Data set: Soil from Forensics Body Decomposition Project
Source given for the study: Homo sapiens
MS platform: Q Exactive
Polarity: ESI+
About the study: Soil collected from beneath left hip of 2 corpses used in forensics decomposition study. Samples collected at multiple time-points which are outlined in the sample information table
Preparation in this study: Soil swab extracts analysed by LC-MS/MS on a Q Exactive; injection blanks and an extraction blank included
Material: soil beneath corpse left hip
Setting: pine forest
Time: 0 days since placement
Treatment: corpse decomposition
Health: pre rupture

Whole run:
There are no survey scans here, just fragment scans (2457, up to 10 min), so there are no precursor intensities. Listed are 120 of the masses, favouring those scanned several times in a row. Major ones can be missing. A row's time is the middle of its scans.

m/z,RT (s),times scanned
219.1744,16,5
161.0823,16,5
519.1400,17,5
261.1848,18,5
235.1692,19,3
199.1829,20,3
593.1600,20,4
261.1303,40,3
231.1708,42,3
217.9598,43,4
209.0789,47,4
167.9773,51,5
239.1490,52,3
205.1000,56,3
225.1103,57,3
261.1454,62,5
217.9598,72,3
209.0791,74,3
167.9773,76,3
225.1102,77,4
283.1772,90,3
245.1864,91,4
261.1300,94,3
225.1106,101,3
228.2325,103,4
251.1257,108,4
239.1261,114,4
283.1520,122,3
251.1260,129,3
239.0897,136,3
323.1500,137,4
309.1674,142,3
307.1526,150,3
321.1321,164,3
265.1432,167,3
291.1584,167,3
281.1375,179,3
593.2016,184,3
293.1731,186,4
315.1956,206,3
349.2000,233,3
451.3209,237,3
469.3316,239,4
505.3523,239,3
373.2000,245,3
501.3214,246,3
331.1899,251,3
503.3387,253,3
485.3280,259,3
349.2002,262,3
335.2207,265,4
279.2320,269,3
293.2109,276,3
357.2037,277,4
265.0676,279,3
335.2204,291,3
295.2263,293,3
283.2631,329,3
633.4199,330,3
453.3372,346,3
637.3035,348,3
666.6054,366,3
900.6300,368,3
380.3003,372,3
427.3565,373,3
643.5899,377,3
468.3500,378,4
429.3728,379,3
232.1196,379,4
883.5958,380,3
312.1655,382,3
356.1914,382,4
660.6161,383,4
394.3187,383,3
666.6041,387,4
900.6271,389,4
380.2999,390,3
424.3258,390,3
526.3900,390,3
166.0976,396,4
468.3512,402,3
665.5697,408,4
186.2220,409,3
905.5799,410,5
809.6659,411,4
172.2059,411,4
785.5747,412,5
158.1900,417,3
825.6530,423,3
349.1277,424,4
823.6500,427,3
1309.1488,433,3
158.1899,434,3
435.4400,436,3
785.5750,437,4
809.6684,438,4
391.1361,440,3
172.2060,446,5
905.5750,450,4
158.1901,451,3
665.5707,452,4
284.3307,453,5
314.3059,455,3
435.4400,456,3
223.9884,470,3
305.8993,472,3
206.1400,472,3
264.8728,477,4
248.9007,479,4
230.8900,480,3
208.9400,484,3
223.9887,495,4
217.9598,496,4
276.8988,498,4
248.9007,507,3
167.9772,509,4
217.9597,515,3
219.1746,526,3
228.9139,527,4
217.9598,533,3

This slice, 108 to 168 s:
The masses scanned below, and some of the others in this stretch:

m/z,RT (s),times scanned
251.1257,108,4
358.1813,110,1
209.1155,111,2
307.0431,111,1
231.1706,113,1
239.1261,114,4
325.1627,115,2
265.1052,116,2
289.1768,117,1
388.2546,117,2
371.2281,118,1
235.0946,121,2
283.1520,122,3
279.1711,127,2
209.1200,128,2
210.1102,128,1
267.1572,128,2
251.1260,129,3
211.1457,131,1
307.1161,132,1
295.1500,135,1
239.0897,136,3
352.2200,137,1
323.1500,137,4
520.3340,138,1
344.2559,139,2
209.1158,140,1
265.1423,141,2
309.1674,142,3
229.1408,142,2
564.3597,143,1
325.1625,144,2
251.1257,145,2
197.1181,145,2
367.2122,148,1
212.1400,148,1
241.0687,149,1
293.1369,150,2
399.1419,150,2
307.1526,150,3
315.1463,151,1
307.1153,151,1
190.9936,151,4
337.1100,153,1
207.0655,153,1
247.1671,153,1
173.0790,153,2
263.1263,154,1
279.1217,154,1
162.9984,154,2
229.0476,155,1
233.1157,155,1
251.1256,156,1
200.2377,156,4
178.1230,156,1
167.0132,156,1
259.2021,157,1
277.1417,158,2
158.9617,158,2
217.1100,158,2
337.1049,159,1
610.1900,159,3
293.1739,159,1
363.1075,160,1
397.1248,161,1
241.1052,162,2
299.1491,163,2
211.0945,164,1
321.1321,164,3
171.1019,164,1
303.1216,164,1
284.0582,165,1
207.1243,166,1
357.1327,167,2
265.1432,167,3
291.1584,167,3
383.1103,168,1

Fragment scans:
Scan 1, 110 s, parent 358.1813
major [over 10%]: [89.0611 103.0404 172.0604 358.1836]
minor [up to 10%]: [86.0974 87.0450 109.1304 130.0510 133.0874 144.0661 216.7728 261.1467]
Small ions: 144.0661 C6H10NO3+, 87.0450 C4H7O2+, 86.0974 C5H12N+. Formula candidates: C15H29NNaO7+, score 0.09. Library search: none.

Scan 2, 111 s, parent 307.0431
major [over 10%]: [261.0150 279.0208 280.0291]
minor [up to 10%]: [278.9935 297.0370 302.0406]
Likely metal adduct ion.

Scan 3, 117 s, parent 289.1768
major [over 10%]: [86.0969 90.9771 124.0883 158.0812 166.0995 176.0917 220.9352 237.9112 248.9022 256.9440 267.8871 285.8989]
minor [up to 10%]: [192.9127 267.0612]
Ion C13H25N2O5+, likely [M+H]+ of C13H24N2O5; structure open. Likely class: Carboxylic acids and derivatives.
Peak formulas, by exact mass:
86.0969 C5H12N+
158.0812 C7H12NO3+
166.0995 C10H14O2+•
176.0917 C7H14NO4+

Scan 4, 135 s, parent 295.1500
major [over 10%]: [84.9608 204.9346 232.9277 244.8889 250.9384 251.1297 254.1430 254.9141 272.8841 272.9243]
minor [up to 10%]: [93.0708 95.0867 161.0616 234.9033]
Small ions: 95.0867 C7H11+, 93.0708 C7H9+. No confident formula. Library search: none.

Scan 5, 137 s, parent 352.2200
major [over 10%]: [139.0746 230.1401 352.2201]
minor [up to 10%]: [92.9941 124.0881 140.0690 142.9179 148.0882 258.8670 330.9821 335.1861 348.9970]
Ion C16H31N3NaO4+, likely [M+Na]+ of C16H31N3O4; structure open. Another ion of the same compound would help confirm this.
Peak formulas, by exact mass:
92.9941 C3H2NaO2+
139.0746 C8H11O2+
140.0690 C5H11NNaO2+
230.1401 C11H20NO4+
352.2201 C16H31N3NaO4+ precursor

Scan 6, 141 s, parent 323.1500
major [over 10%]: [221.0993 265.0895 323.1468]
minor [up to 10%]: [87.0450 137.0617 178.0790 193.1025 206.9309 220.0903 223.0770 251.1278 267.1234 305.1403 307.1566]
Neutral losses: H2O to 305.1403. Small ions: 87.0450 C4H7O2+. No confident formula. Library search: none.

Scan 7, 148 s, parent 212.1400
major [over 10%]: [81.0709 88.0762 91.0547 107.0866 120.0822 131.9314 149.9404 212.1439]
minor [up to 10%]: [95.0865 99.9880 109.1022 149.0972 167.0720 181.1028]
Small ions: 109.1022 C8H13+, 107.0866 C8H11+, 95.0865 C7H11+, 91.0547 C7H7+, 88.0762 C4H10NO+, 81.0709 C6H9+. Often a marker: 91.0547 (benzyl or tropylium); isomers are possible. Formula candidates: C10H18N3O2+, score 0.18. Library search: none.

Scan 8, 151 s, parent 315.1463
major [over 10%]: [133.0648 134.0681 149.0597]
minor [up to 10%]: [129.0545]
Formula candidates: C16H19N4O3+, score 0.24. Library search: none.

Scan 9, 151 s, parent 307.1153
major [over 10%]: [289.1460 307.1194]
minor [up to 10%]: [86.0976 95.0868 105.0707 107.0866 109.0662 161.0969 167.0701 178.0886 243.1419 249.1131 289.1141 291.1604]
Small ions: 107.0866 C8H11+, 105.0707 C8H9+, 95.0868 C7H11+, 86.0976 C5H12N+. Often a marker: 86.0976 (leucine or isoleucine immonium); isomers are possible. No confident formula. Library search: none.

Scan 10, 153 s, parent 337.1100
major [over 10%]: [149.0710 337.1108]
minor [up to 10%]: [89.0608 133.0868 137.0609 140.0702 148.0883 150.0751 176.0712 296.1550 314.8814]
Small ions: 137.0609 C8H9O2+, 89.0608 C4H9O2+. No confident formula. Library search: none.

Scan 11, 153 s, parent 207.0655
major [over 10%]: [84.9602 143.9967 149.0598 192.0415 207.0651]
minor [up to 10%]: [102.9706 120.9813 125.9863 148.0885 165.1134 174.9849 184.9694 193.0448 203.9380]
Tentative composition C11H11O4+.

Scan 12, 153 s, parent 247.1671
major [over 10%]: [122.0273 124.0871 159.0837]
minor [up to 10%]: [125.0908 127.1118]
Tentative composition C12H19N6+. This spectrum alone may not be enough to confirm it.
Peak formulas, by exact mass:
124.0871 C6H10N3+

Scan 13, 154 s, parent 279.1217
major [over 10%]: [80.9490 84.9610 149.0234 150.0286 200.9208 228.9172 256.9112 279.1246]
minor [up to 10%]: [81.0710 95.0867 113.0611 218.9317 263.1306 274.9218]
Tentative composition C15H19O5+.

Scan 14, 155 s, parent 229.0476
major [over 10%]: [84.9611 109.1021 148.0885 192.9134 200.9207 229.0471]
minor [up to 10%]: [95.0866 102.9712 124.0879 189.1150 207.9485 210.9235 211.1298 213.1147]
No confident formula. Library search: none.

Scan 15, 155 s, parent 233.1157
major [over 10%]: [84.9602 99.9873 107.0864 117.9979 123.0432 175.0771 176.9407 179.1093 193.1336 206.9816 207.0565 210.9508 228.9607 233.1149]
Tentative composition C12H18NaO3+. Another ion of the same compound would help confirm this. Much of the strong signal is not assigned to this ion.

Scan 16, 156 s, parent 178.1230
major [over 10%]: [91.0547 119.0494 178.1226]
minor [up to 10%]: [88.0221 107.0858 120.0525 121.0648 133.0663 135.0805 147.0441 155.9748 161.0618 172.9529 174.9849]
Composition C11H16NO+; not identified further.
Peak formulas, by exact mass:
91.0547 C7H7+ (loss of C4H9NO)
107.0858 C8H11+ (loss of C3H5NO)
119.0494 C8H7O+ (loss of C3H9N)
121.0648 C8H9O+ (loss of C3H7N)
135.0805 C9H11O+ (loss of C2H5N)
178.1226 C11H16NO+ precursor

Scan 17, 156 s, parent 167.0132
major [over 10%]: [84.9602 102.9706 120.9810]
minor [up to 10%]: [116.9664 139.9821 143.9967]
Likely inorganic or metal-containing ion.

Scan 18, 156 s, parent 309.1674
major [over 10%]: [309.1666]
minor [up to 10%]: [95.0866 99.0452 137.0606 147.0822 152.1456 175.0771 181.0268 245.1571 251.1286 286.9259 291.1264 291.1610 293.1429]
Small ions: 99.0452 C5H7O2+, 95.0866 C7H11+. No confident formula. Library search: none.

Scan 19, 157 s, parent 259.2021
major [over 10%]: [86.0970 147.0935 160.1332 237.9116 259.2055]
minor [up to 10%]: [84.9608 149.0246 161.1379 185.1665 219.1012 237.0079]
Small ions: 86.0970 C5H12N+. Often a marker: 86.0970 (leucine or isoleucine immonium); isomers are possible. Formula candidates: C13H27N2O3+, score 0.36. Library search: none.

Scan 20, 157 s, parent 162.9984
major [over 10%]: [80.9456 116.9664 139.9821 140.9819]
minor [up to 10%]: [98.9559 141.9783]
Likely inorganic or metal-containing ion.

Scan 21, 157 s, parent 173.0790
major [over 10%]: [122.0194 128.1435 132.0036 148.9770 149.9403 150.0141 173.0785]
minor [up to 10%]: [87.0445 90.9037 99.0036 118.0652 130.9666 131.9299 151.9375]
Tentative composition C6H14NaO4+. This spectrum alone may not be enough to confirm it. Much of the strong signal is not assigned to this ion.

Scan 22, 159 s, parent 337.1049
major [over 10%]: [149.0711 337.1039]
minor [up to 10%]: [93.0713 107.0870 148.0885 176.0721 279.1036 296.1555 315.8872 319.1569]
Composition C15H22KO6+; not identified further. Another ion of the same compound would help confirm this.

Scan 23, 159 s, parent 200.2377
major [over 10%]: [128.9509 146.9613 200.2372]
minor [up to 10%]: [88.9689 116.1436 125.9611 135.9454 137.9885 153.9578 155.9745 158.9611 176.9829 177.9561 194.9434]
Likely inorganic or metal-containing ion.

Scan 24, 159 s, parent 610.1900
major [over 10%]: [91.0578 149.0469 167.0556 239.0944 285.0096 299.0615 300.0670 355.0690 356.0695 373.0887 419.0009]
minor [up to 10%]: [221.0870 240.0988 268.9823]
Likely siloxane background ion.

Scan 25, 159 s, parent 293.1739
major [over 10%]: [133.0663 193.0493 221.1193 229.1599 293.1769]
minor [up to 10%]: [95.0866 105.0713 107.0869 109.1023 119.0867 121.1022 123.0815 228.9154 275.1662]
Ion C17H25O4+, likely [M+H]+ of C17H24O4; structure open.
Peak formulas, by exact mass:
95.0866 C7H11+
109.1023 C8H13+
119.0867 C9H11+
123.0815 C8H11O+
193.0493 C10H9O4+
229.1599 C16H21O+ (loss of CH2O2 + H2O)
275.1662 C17H23O3+ (loss of H2O)
293.1769 C17H25O4+ precursor

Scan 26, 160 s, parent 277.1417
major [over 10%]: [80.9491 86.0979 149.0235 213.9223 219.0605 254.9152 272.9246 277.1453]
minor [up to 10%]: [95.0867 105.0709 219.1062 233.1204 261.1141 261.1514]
Small ions: 105.0709 C8H9+, 95.0867 C7H11+. No confident formula. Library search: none.

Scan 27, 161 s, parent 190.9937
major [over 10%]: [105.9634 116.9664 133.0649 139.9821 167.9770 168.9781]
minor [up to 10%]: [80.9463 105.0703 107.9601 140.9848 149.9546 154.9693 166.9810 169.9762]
Likely inorganic or metal-containing ion.

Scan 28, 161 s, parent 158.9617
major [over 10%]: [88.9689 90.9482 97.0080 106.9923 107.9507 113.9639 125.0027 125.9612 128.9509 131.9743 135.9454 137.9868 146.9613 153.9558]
Likely salt cluster ion.

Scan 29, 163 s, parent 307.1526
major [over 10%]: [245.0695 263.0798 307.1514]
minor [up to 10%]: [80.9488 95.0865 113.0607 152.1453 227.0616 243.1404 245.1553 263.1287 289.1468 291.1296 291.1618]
Tentative composition C17H23O5+. This spectrum alone may not be enough to confirm it.

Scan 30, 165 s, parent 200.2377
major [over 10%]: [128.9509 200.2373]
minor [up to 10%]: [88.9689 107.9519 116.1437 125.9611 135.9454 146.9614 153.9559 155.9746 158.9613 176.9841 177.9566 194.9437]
Likely inorganic or metal-containing ion.

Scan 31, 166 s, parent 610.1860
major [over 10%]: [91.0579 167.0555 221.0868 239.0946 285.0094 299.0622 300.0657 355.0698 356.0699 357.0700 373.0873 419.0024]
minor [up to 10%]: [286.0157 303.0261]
Likely siloxane background ion.

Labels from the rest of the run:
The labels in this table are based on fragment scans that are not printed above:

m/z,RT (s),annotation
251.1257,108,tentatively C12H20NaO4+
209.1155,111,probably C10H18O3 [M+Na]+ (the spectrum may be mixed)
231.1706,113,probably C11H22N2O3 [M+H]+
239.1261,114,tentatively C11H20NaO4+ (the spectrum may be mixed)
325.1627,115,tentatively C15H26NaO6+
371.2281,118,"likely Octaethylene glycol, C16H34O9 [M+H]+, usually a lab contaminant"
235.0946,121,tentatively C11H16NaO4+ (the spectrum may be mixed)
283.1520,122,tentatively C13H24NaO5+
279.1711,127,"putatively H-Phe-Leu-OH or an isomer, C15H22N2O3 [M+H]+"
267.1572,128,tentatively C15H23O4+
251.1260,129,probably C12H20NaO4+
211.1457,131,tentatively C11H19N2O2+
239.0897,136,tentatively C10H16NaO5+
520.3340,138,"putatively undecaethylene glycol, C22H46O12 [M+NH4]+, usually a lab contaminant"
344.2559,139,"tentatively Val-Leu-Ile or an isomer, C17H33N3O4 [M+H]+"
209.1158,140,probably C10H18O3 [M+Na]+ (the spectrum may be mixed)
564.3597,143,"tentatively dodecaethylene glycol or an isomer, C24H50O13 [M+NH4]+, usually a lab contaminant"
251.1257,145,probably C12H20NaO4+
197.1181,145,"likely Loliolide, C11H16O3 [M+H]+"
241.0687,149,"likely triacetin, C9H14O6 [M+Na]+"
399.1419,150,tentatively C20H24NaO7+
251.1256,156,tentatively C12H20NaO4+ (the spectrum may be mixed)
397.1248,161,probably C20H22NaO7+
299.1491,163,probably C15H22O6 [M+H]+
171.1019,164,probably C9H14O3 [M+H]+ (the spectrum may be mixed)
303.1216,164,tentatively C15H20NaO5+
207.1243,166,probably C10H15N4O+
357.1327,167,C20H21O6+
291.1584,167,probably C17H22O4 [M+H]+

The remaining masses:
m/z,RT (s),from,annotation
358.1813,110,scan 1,not assigned
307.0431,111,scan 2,probably a metal adduct ion
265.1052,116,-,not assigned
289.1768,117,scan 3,probably C13H24N2O5 [M+H]+
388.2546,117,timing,"probably [M+NH4]+ of the molecule that gives 371.2281 (likely Octaethylene glycol), usually a lab contaminant"
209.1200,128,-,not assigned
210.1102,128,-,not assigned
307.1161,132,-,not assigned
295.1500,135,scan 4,not assigned
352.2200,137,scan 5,probably C16H31N3O4 [M+Na]+
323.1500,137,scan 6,not assigned
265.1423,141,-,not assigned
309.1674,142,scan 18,not assigned
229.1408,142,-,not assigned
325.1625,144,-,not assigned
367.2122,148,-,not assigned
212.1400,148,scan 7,not assigned
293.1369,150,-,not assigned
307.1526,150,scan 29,tentatively C17H23O5+
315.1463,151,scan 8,not assigned
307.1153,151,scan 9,not assigned
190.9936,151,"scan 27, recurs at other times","probably an inorganic or metal-containing ion (perhaps background, or a peak's tail)"
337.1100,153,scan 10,not assigned
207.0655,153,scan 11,tentatively C11H11O4+
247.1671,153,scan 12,tentatively C12H19N6+
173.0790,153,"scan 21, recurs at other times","tentatively C6H14NaO4+ (the spectrum may be mixed) (perhaps background, or a peak's tail)"
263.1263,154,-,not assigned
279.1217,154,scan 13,tentatively C15H19O5+
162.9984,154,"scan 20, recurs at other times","probably an inorganic or metal-containing ion (perhaps background, or a peak's tail)"
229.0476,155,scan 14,not assigned
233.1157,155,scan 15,tentatively C12H18NaO3+ (the spectrum may be mixed)
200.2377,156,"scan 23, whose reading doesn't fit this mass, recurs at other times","not assigned (perhaps background, or a peak's tail)"
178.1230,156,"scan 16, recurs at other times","C11H16NO+ (perhaps background, or a peak's tail)"
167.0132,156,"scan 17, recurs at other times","probably an inorganic or metal-containing ion (perhaps background, or a peak's tail)"
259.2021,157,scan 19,not assigned
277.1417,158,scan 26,not assigned
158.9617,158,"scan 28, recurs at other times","probably a salt cluster ion (perhaps background, or a peak's tail)"
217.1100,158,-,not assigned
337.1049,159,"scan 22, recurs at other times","probably C15H22KO6+ (perhaps background, or a peak's tail)"
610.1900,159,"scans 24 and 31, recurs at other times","probably a siloxane background ion (perhaps background, or a peak's tail)"
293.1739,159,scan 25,probably C17H24O4 [M+H]+
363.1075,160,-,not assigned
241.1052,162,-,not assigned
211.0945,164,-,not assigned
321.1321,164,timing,probably [M+Na]+ of the molecule that gives 299.1491 (C15H22O6)
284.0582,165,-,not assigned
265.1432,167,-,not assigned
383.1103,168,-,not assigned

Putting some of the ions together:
- At 118 s, 2 masses probably come from one molecule, likely Octaethylene glycol (C16H34O9), usually a lab contaminant: 371.2281 [M+H]+ and 388.2546 [M+NH4]+.
- At 163 s, 2 masses probably come from one molecule, C15H22O6: 299.1491 [M+H]+ and 321.1321 [M+Na]+.